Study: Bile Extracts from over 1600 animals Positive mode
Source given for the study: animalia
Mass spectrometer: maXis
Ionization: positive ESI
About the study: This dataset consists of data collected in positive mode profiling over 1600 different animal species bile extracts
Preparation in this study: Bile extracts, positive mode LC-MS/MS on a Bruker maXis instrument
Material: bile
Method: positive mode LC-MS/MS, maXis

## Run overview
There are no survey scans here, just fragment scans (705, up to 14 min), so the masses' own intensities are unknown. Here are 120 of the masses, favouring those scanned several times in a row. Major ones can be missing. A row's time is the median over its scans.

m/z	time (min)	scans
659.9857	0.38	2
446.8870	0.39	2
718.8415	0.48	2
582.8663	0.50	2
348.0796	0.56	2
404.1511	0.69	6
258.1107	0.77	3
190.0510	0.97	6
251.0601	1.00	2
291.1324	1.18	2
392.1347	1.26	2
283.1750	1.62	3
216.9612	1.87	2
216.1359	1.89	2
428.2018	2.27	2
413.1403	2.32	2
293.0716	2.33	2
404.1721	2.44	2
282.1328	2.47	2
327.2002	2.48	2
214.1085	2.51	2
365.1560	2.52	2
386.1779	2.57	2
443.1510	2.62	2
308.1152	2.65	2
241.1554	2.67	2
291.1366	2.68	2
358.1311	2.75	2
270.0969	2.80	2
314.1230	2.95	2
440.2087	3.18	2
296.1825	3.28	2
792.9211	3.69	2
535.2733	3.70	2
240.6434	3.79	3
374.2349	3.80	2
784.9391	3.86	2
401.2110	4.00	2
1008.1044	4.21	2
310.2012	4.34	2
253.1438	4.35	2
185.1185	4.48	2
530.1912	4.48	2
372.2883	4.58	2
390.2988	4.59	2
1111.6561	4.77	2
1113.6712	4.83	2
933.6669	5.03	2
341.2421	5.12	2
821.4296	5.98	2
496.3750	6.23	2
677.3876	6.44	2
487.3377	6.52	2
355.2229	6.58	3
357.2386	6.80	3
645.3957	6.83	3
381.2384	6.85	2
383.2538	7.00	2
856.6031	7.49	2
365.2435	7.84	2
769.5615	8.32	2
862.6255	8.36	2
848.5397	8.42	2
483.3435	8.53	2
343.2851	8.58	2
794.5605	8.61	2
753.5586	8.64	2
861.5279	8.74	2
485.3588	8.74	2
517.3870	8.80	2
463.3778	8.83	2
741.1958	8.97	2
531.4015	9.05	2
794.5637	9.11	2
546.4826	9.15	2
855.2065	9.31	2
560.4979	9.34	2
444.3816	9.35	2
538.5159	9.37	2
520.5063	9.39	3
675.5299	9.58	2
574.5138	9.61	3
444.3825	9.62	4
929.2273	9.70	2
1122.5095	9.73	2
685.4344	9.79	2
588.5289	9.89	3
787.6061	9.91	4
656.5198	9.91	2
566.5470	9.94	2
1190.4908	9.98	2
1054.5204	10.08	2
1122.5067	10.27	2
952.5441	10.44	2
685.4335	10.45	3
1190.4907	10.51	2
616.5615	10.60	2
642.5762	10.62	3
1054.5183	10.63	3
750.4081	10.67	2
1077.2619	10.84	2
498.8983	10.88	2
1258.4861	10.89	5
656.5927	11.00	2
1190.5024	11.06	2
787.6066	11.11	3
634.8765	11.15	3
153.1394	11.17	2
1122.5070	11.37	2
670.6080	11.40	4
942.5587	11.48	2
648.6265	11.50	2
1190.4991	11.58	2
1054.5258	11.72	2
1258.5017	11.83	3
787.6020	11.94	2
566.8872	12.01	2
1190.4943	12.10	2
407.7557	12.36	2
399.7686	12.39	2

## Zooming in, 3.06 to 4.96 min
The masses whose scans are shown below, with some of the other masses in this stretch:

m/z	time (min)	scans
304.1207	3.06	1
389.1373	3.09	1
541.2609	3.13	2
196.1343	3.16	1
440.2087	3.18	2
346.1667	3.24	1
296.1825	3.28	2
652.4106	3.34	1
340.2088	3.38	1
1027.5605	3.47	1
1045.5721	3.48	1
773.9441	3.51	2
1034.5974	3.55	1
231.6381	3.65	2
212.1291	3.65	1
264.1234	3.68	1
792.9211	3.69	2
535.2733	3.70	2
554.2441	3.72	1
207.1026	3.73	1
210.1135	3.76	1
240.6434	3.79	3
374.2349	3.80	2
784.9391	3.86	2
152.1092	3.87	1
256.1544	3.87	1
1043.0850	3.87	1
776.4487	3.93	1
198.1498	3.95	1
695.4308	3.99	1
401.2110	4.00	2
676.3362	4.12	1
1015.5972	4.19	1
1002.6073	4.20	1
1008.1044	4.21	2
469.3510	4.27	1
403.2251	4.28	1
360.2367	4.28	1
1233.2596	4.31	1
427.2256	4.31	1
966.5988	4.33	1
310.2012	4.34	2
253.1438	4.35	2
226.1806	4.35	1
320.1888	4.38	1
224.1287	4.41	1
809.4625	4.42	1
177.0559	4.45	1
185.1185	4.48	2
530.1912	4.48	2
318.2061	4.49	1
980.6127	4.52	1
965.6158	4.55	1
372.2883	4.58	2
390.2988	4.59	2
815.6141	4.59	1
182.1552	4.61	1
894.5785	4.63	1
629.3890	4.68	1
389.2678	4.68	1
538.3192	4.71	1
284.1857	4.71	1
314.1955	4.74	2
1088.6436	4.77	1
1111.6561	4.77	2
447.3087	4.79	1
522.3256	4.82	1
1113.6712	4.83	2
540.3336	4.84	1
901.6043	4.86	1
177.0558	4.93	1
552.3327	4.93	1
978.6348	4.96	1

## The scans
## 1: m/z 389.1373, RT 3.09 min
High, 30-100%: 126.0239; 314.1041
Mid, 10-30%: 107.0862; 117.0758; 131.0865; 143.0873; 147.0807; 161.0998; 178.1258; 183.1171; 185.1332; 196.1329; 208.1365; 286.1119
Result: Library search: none. Candidate ion formulas, none certain: C16H25N2O7S+, score 0.16. By mass alone: 131.0865 C10H11+, 107.0862 C8H11+.

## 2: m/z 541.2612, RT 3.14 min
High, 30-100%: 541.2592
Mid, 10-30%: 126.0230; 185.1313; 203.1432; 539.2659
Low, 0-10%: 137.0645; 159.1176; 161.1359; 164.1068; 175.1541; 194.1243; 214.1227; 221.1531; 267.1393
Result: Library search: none. No formula scored well. By mass alone: 159.1176 C12H15+.

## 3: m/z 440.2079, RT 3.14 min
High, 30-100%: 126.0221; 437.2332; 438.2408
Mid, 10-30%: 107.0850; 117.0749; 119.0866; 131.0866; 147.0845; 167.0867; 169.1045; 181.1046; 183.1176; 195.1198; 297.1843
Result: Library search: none. No formula scored well. By mass alone: 131.0866 C10H11+, 119.0866 C9H11+.

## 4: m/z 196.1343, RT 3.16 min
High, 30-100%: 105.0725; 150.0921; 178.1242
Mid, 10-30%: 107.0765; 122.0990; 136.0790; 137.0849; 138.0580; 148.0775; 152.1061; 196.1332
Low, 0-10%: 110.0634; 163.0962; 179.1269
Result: Tentative composition C11H18NO2+.
Peak formulas, by exact mass: 148.0775 = C9H10NO+; 150.0921 = C9H12NO+ (C2H6O lost); 152.1061 = C9H14NO+ (C2H4O lost); 178.1242 = C11H16NO+ (H2O lost); 196.1332 = C11H18NO2+ precursor

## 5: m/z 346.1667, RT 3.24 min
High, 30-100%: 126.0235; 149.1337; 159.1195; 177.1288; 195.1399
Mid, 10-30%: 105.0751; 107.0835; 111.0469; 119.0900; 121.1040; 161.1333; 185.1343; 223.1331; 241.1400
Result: Tentative composition C16H28NO5S+.
Peak formulas, by exact mass: 105.0751 = C5H13S+; 119.0900 = C6H15S+; 126.0235 = C2H8NO3S+; 149.1337 = C11H17+; 159.1195 = C9H19S+; 161.1333 = C12H17+; 177.1288 = C12H17O+; 185.1343 = C14H17+; 195.1399 = C12H19O2+; 223.1331 = C13H19O3+

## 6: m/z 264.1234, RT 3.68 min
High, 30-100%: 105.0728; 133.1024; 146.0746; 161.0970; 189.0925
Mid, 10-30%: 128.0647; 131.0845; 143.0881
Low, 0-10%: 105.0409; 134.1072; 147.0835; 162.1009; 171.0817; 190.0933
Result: The ion is C14H18NO4+.
Peak formulas, by exact mass: 131.0845 = C10H11+; 133.1024 = C10H13+; 161.0970 = C11H13O+; 171.0817 = C12H11O+ (C2H7NO3 lost); 189.0925 = C12H13O2+ (C2H5NO2 lost)

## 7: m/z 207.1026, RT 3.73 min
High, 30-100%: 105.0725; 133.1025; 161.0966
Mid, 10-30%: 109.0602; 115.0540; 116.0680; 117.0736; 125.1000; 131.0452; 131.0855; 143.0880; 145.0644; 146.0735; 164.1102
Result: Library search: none. No formula scored well. Losses from the precursor: CH2O2 + H2O to 143.0880, C2H2O3 to 133.1025. By mass alone: 133.1025 C10H13+.

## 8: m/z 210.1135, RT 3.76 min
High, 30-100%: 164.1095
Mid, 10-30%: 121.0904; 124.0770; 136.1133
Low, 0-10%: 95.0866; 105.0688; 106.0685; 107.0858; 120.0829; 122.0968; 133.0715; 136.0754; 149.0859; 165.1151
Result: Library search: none. Candidate ion formulas, none certain: C8H20NO3S+, score 0.10. Losses from the precursor: CH2O2 to 164.1095, C2H2O3 to 136.1133. By mass alone: 136.1133 C9H14N+, 95.0866 C7H11+.

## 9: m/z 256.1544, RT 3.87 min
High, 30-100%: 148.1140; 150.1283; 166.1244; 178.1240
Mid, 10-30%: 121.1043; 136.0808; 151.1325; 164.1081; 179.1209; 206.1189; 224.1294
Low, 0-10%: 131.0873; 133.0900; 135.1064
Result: Tentative composition C13H22NO4+.
Peak formulas, by exact mass: 131.0873 = C10H11+; 148.1140 = C10H14N+; 150.1283 = C10H16N+; 164.1081 = C10H14NO+ (C3H8O3 lost); 166.1244 = C10H16NO+ (C3H6O3 lost); 178.1240 = C11H16NO+ (C2H6O3 lost); 206.1189 = C12H16NO2+; 224.1294 = C12H18NO3+ (CH4O lost)

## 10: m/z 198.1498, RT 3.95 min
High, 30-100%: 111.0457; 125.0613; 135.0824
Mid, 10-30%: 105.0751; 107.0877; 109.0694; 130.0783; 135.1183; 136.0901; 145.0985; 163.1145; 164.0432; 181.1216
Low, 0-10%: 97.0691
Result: Tentative composition C11H20NO2+.
Peak formulas, by exact mass: 111.0457 = C6H7O2+ (C5H13N lost); 125.0613 = C7H9O2+ (C4H11N lost); 135.0824 = C9H11O+; 135.1183 = C10H15+ (CH5NO2 lost); 181.1216 = C11H17O2+ (NH3 lost)

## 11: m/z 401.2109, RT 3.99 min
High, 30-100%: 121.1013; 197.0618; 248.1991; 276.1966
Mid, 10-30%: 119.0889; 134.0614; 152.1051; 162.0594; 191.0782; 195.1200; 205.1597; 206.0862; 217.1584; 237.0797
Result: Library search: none. No formula scored well.

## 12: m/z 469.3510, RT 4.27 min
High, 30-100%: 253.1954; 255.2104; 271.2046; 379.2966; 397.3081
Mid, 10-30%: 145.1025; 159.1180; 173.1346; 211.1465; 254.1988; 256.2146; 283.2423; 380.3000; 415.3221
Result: C27H49O6+; most likely C27H48O6 as [M+H]+. No structure assigned. Class: Steroids and steroid derivatives.
Peak formulas, by exact mass: 145.1025 = C11H13+; 159.1180 = C12H15+; 173.1346 = C13H17+; 253.1954 = C19H25+; 255.2104 = C19H27+; 397.3081 = C27H41O2+; 415.3221 = C27H43O3+ (3 H2O lost)
Chance of each structure for C27H48O6 [M+H]+: CC(C(O)CCC(C)(O)CO)C1CCC2C3C(O)CC4CC(O)CCC4(C)C3CC(O)C12C (in silico) (0.09); CC(C(O)CCC(CO)CO)C1CCC2C3C(O)CC4CC(O)CCC4(C)C3CC(O)C12C (in silico) (0.04); something else (0.87)

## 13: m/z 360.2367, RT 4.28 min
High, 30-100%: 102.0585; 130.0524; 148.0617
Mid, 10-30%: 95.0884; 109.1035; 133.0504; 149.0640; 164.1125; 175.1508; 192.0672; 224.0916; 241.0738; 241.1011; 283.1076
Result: C18H34NO6+; most likely C18H33NO6 as [M+H]+. No structure assigned. Some main peaks are unassigned, so the spectrum may be mixed.

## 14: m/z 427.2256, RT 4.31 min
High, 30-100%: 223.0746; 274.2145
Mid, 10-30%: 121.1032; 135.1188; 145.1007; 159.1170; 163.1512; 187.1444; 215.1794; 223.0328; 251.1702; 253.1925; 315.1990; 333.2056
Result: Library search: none. Candidate ion formulas, none certain: C21H35N2O5S+, score 0.11. By mass alone: 135.1188 C10H15+, 121.1032 C9H13+.

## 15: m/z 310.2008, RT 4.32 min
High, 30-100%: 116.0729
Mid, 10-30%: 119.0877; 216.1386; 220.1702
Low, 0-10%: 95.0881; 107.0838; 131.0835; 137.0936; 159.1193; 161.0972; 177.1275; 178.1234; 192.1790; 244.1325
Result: C17H28NO4+; most likely C17H27NO4 as [M+H]+. No structure assigned. Some main peaks are unassigned, so the spectrum may be mixed.

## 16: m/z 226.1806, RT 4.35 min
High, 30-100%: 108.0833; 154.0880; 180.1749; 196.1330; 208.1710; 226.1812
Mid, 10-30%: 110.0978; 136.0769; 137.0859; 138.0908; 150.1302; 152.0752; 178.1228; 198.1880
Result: Tentative composition C13H24NO2+.
Peak formulas, by exact mass: 110.0978 = C7H12N+; 138.0908 = C8H12NO+ (C5H12O lost); 154.0880 = C8H12NO2+ (C5H12 lost); 178.1228 = C11H16NO+; 180.1749 = C12H22N+ (CH2O2 lost); 196.1330 = C11H18NO2+ (C2H6 lost); 208.1710 = C13H22NO+ (H2O lost); 226.1812 = C13H24NO2+ precursor

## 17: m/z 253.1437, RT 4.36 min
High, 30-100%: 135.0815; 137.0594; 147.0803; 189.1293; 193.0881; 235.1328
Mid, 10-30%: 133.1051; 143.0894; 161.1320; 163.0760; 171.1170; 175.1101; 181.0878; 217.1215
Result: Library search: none. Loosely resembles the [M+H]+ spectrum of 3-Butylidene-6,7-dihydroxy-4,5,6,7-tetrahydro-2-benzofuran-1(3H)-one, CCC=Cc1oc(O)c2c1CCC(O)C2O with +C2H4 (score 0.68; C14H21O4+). Candidate ion formulas, none certain: C14H21O4+, score 0.90. Top candidate: [M+H]+ of C14H20O4. If C14H21O4+: fragments: 235.1328 C14H19O3+, 217.1215 C14H17O2+, 193.0881 C11H13O3+, 189.1293 C13H17O+, 181.0878 C10H13O3+, 171.1170 C13H15+, 163.0760 C10H11O2+, 161.1320 C12H17+, 147.0803 C10H11O+, 137.0594 C8H9O2+, 135.0815 C9H11O+. Losses from the precursor: CH2O2 + H2O to 189.1293.

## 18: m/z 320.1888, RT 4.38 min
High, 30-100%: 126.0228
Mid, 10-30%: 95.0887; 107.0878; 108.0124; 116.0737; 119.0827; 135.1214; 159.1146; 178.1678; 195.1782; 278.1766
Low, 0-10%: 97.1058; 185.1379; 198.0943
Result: C15H30NO4S+; most likely C15H29NO4S as [M+H]+. No structure assigned.

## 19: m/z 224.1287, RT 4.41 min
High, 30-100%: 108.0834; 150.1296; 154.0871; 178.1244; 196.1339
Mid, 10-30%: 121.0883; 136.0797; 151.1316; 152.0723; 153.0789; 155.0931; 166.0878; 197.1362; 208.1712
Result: Tentative composition C12H18NO3+.
Peak formulas, by exact mass: 150.1296 = C10H16N+ (C2H2O3 lost); 152.0723 = C8H10NO2+ (C4H8O lost); 154.0871 = C8H12NO2+ (C4H6O lost); 166.0878 = C9H12NO2+ (C3H6O lost); 178.1244 = C11H16NO+ (CH2O2 lost); 196.1339 = C11H18NO2+ (CO lost)

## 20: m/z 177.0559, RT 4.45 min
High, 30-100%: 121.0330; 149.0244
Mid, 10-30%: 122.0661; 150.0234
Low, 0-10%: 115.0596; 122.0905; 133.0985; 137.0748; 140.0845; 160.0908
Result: Tentative composition C10H9O3+. A better scan would help confirm this.
Peak formulas, by exact mass: 149.0244 = C8H5O3+ (C2H4 lost)
Chance of each structure for C10H10O4 [M+H-H2O]+: Monoethyl phthalate, CCOC(=O)c1ccccc1C(=O)O (0.29); something else (0.71)

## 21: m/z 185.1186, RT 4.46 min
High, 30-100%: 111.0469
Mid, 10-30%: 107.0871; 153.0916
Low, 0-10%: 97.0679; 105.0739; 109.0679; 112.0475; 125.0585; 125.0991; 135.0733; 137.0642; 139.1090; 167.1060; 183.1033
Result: Tentative composition C10H17O3+. A better scan would help confirm this. Some main peaks are unassigned, so the spectrum may be mixed.

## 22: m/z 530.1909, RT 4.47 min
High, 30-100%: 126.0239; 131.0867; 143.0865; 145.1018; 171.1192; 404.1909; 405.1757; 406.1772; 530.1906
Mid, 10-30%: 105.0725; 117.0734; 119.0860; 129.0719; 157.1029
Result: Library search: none. No formula scored well. By mass alone: 145.1018 C11H13+, 143.0865 C11H11+, 131.0867 C10H11+, 119.0860 C9H11+.

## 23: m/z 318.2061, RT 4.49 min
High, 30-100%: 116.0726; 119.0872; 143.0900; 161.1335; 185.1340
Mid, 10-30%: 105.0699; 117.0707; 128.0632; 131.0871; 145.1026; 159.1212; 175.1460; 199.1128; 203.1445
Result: Tentative composition C19H28NO3+.
Peak formulas, by exact mass: 105.0699 = C8H9+; 116.0726 = C5H10NO2+; 117.0707 = C9H9+; 119.0872 = C9H11+; 131.0871 = C10H11+; 145.1026 = C11H13+; 161.1335 = C12H17+; 185.1340 = C14H17+; 199.1128 = C14H15O+; 203.1445 = C14H19O+

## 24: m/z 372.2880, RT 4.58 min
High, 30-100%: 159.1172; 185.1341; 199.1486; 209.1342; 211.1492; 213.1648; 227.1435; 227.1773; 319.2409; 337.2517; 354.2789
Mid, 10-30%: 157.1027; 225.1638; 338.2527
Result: The ion is C24H38NO2+. Class: Steroids and steroid derivatives.
Peak formulas, by exact mass: 157.1027 = C12H13+; 159.1172 = C12H15+; 185.1341 = C14H17+; 199.1486 = C15H19+; 211.1492 = C16H19+; 213.1648 = C16H21+; 225.1638 = C17H21+; 227.1435 = C16H19O+; 319.2409 = C24H31+ (2 H2O + NH3 lost); 337.2517 = C24H33O+ (H2O + NH3 lost); 354.2789 = C24H36NO+ (H2O lost)

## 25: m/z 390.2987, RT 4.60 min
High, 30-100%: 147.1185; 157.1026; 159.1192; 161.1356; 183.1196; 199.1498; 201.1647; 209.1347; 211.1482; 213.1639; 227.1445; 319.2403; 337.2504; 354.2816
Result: The ion is C24H40NO3+. Class: Steroids and steroid derivatives.
Peak formulas, by exact mass: 147.1185 = C11H15+; 157.1026 = C12H13+; 199.1498 = C15H19+; 201.1647 = C15H21+; 209.1347 = C16H17+; 211.1482 = C16H19+; 213.1639 = C16H21+; 319.2403 = C24H31+; 354.2816 = C24H36NO+ (2 H2O lost)

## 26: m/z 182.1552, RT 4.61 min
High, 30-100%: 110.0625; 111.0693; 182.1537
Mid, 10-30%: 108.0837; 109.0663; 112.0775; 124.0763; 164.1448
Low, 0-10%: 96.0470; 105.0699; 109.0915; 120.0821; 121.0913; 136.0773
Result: Tentative composition C11H20NO+.
Peak formulas, by exact mass: 105.0699 = C8H9+; 109.0663 = C7H9O+ (C4H11N lost); 112.0775 = C6H10NO+ (C5H10 lost); 120.0821 = C8H10N+; 124.0763 = C7H10NO+ (C4H10 lost); 164.1448 = C11H18N+ (H2O lost); 182.1537 = C11H20NO+ precursor
Chance of each structure for C11H19NO [M+H]+: 4-Hexyl-2,5-dimethyloxazole, CCCCCCc1nc(C)oc1C (0.23); 2-hexyl-4,5-dimethyloxazole, CCCCCCc1nc(C)c(C)o1 (0.07); something else (0.70)

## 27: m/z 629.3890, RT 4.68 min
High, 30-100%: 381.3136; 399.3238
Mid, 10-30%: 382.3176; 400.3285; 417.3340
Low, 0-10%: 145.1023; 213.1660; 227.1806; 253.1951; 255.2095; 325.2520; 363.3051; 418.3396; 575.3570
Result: C33H57O11+; most likely C33H56O11 as [M+H]+. No structure assigned. Class: Steroids and steroid derivatives.
Peak formulas, by exact mass: 145.1023 = C11H13+; 213.1660 = C16H21+; 227.1806 = C17H23+; 253.1951 = C19H25+; 255.2095 = C19H27+; 325.2520 = C23H33O+; 399.3238 = C27H43O2+; 417.3340 = C27H45O3+; 575.3570 = C33H51O8+ (3 H2O lost)

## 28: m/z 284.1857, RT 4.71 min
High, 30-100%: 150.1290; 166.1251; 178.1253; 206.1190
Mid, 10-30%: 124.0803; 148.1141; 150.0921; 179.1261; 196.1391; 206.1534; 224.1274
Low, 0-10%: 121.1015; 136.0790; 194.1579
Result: Tentative composition C15H26NO4+. Some main peaks are unassigned, so the spectrum may be mixed.

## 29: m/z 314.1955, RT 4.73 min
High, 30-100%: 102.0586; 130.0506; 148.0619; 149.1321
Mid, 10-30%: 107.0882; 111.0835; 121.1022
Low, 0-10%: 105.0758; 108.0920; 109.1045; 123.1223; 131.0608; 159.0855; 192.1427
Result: C16H28NO5+; most likely C16H27NO5 as [M+H]+. No structure assigned. Class: Carboxylic acids and derivatives.
Peak formulas, by exact mass: 121.1022 = C9H13+; 130.0506 = C5H8NO3+; 148.0619 = C5H10NO4+; 149.1321 = C11H17+

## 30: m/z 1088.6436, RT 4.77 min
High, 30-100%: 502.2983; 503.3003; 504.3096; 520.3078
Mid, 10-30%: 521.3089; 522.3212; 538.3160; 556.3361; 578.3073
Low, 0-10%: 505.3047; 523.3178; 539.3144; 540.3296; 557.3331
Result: Tentative composition C58H99NNaO12S2+. Another ion of the same compound would help confirm this.

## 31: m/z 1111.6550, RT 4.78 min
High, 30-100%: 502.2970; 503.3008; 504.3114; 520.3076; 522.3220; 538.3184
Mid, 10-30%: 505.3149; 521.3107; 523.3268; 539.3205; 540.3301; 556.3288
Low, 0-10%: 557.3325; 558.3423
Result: Tentative composition C58H99N2O14S2+. Some main peaks are unassigned, so the spectrum may be mixed.

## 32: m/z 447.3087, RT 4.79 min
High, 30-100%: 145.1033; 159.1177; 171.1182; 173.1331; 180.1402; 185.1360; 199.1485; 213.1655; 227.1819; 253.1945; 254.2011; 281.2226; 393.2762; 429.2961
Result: The ion is C27H43O5+. Class: Steroids and steroid derivatives.
Peak formulas, by exact mass: 145.1033 = C11H13+; 159.1177 = C12H15+; 171.1182 = C13H15+; 173.1331 = C13H17+; 199.1485 = C15H19+; 213.1655 = C16H21+; 227.1819 = C17H23+; 253.1945 = C19H25+

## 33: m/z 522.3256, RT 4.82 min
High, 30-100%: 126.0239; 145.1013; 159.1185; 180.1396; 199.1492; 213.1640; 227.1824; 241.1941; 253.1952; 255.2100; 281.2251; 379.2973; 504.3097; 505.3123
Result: Tentative composition C29H48NO5S+. Class: Steroids and steroid derivatives.
Peak formulas, by exact mass: 126.0239 = C2H8NO3S+; 145.1013 = C11H13+; 159.1185 = C12H15+; 180.1396 = C11H18NO+; 199.1492 = C15H19+; 213.1640 = C16H21+; 241.1941 = C18H25+; 253.1952 = C19H25+; 255.2100 = C19H27+; 281.2251 = C21H29+; 379.2973 = C27H39O+

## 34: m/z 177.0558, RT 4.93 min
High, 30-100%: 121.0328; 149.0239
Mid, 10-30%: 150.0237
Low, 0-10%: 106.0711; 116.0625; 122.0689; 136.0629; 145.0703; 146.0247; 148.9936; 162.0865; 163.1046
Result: Tentative composition C10H9O3+. A better scan would help confirm this.
Peak formulas, by exact mass: 149.0239 = C8H5O3+ (C2H4 lost)
Chance of each structure for C10H10O4 [M+H-H2O]+: Monoethyl phthalate, CCOC(=O)c1ccccc1C(=O)O (0.25); something else (0.75)

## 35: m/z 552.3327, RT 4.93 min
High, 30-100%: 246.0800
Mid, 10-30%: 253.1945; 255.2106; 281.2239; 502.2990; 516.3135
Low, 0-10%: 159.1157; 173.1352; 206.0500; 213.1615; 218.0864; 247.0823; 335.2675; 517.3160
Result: Tentative composition C30H50NO6S+.
Peak formulas, by exact mass: 173.1352 = C10H21S+; 206.0500 = C7H12NO4S+; 218.0864 = C9H16NO3S+; 246.0800 = C10H16NO4S+; 253.1945 = C19H25+; 255.2106 = C19H27+; 502.2990 = C29H44NO4S+; 516.3135 = C30H46NO4S+ (2 H2O lost)

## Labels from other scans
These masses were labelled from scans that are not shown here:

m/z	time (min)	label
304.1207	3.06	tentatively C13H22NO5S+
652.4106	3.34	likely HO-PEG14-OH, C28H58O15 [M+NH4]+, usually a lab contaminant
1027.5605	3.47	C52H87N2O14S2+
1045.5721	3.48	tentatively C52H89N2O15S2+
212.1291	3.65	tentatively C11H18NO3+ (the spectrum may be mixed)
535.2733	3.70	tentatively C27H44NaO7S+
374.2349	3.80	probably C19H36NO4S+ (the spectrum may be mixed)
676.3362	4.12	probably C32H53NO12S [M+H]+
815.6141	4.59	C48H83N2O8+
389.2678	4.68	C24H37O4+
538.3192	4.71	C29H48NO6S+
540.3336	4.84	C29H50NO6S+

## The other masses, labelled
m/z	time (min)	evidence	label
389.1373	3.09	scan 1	not assigned
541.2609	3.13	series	likely an ethoxylated polymer, one of a series 44.026 Da apart in neutral mass
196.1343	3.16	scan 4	tentatively C11H18NO2+
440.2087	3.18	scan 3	not assigned
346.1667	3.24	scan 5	tentatively C16H28NO5S+
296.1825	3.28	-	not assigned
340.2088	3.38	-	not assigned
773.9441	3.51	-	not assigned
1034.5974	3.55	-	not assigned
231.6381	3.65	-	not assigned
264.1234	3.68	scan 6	C14H18NO4+
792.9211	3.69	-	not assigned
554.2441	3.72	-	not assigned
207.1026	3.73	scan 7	not assigned
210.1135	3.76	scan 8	not assigned
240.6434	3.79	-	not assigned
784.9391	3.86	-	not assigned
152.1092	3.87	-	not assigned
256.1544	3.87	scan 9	tentatively C13H22NO4+
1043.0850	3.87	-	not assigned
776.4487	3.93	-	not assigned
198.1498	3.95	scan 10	tentatively C11H20NO2+
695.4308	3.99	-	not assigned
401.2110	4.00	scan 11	not assigned
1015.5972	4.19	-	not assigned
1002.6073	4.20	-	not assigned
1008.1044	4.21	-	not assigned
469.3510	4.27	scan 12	probably C27H48O6 [M+H]+
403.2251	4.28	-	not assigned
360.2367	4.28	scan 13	probably C18H33NO6 [M+H]+ (the spectrum may be mixed)
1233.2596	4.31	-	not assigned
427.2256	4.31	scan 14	not assigned
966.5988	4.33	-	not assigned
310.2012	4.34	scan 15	probably C17H27NO4 [M+H]+ (the spectrum may be mixed)
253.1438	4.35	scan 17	not assigned
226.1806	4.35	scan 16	tentatively C13H24NO2+
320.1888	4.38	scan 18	probably C15H29NO4S [M+H]+
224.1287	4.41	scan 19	tentatively C12H18NO3+
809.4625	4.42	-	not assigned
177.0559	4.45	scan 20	tentatively C10H9O3+
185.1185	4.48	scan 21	tentatively C10H17O3+ (the spectrum may be mixed)
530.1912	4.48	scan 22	not assigned
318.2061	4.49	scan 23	tentatively C19H28NO3+
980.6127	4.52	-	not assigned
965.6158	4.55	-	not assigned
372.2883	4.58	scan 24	C24H38NO2+
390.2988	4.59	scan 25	C24H40NO3+
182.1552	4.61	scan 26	tentatively C11H20NO+
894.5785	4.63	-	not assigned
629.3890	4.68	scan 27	probably C33H56O11 [M+H]+
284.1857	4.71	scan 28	tentatively C15H26NO4+ (the spectrum may be mixed)
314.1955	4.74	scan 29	probably C16H27NO5 [M+H]+
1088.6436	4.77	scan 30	tentatively C58H99NNaO12S2+
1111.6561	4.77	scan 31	tentatively C58H99N2O14S2+ (the spectrum may be mixed)
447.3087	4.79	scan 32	C27H43O5+
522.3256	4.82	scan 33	tentatively C29H48NO5S+
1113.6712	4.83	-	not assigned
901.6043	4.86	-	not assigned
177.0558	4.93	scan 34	tentatively C10H9O3+
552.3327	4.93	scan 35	tentatively C30H50NO6S+
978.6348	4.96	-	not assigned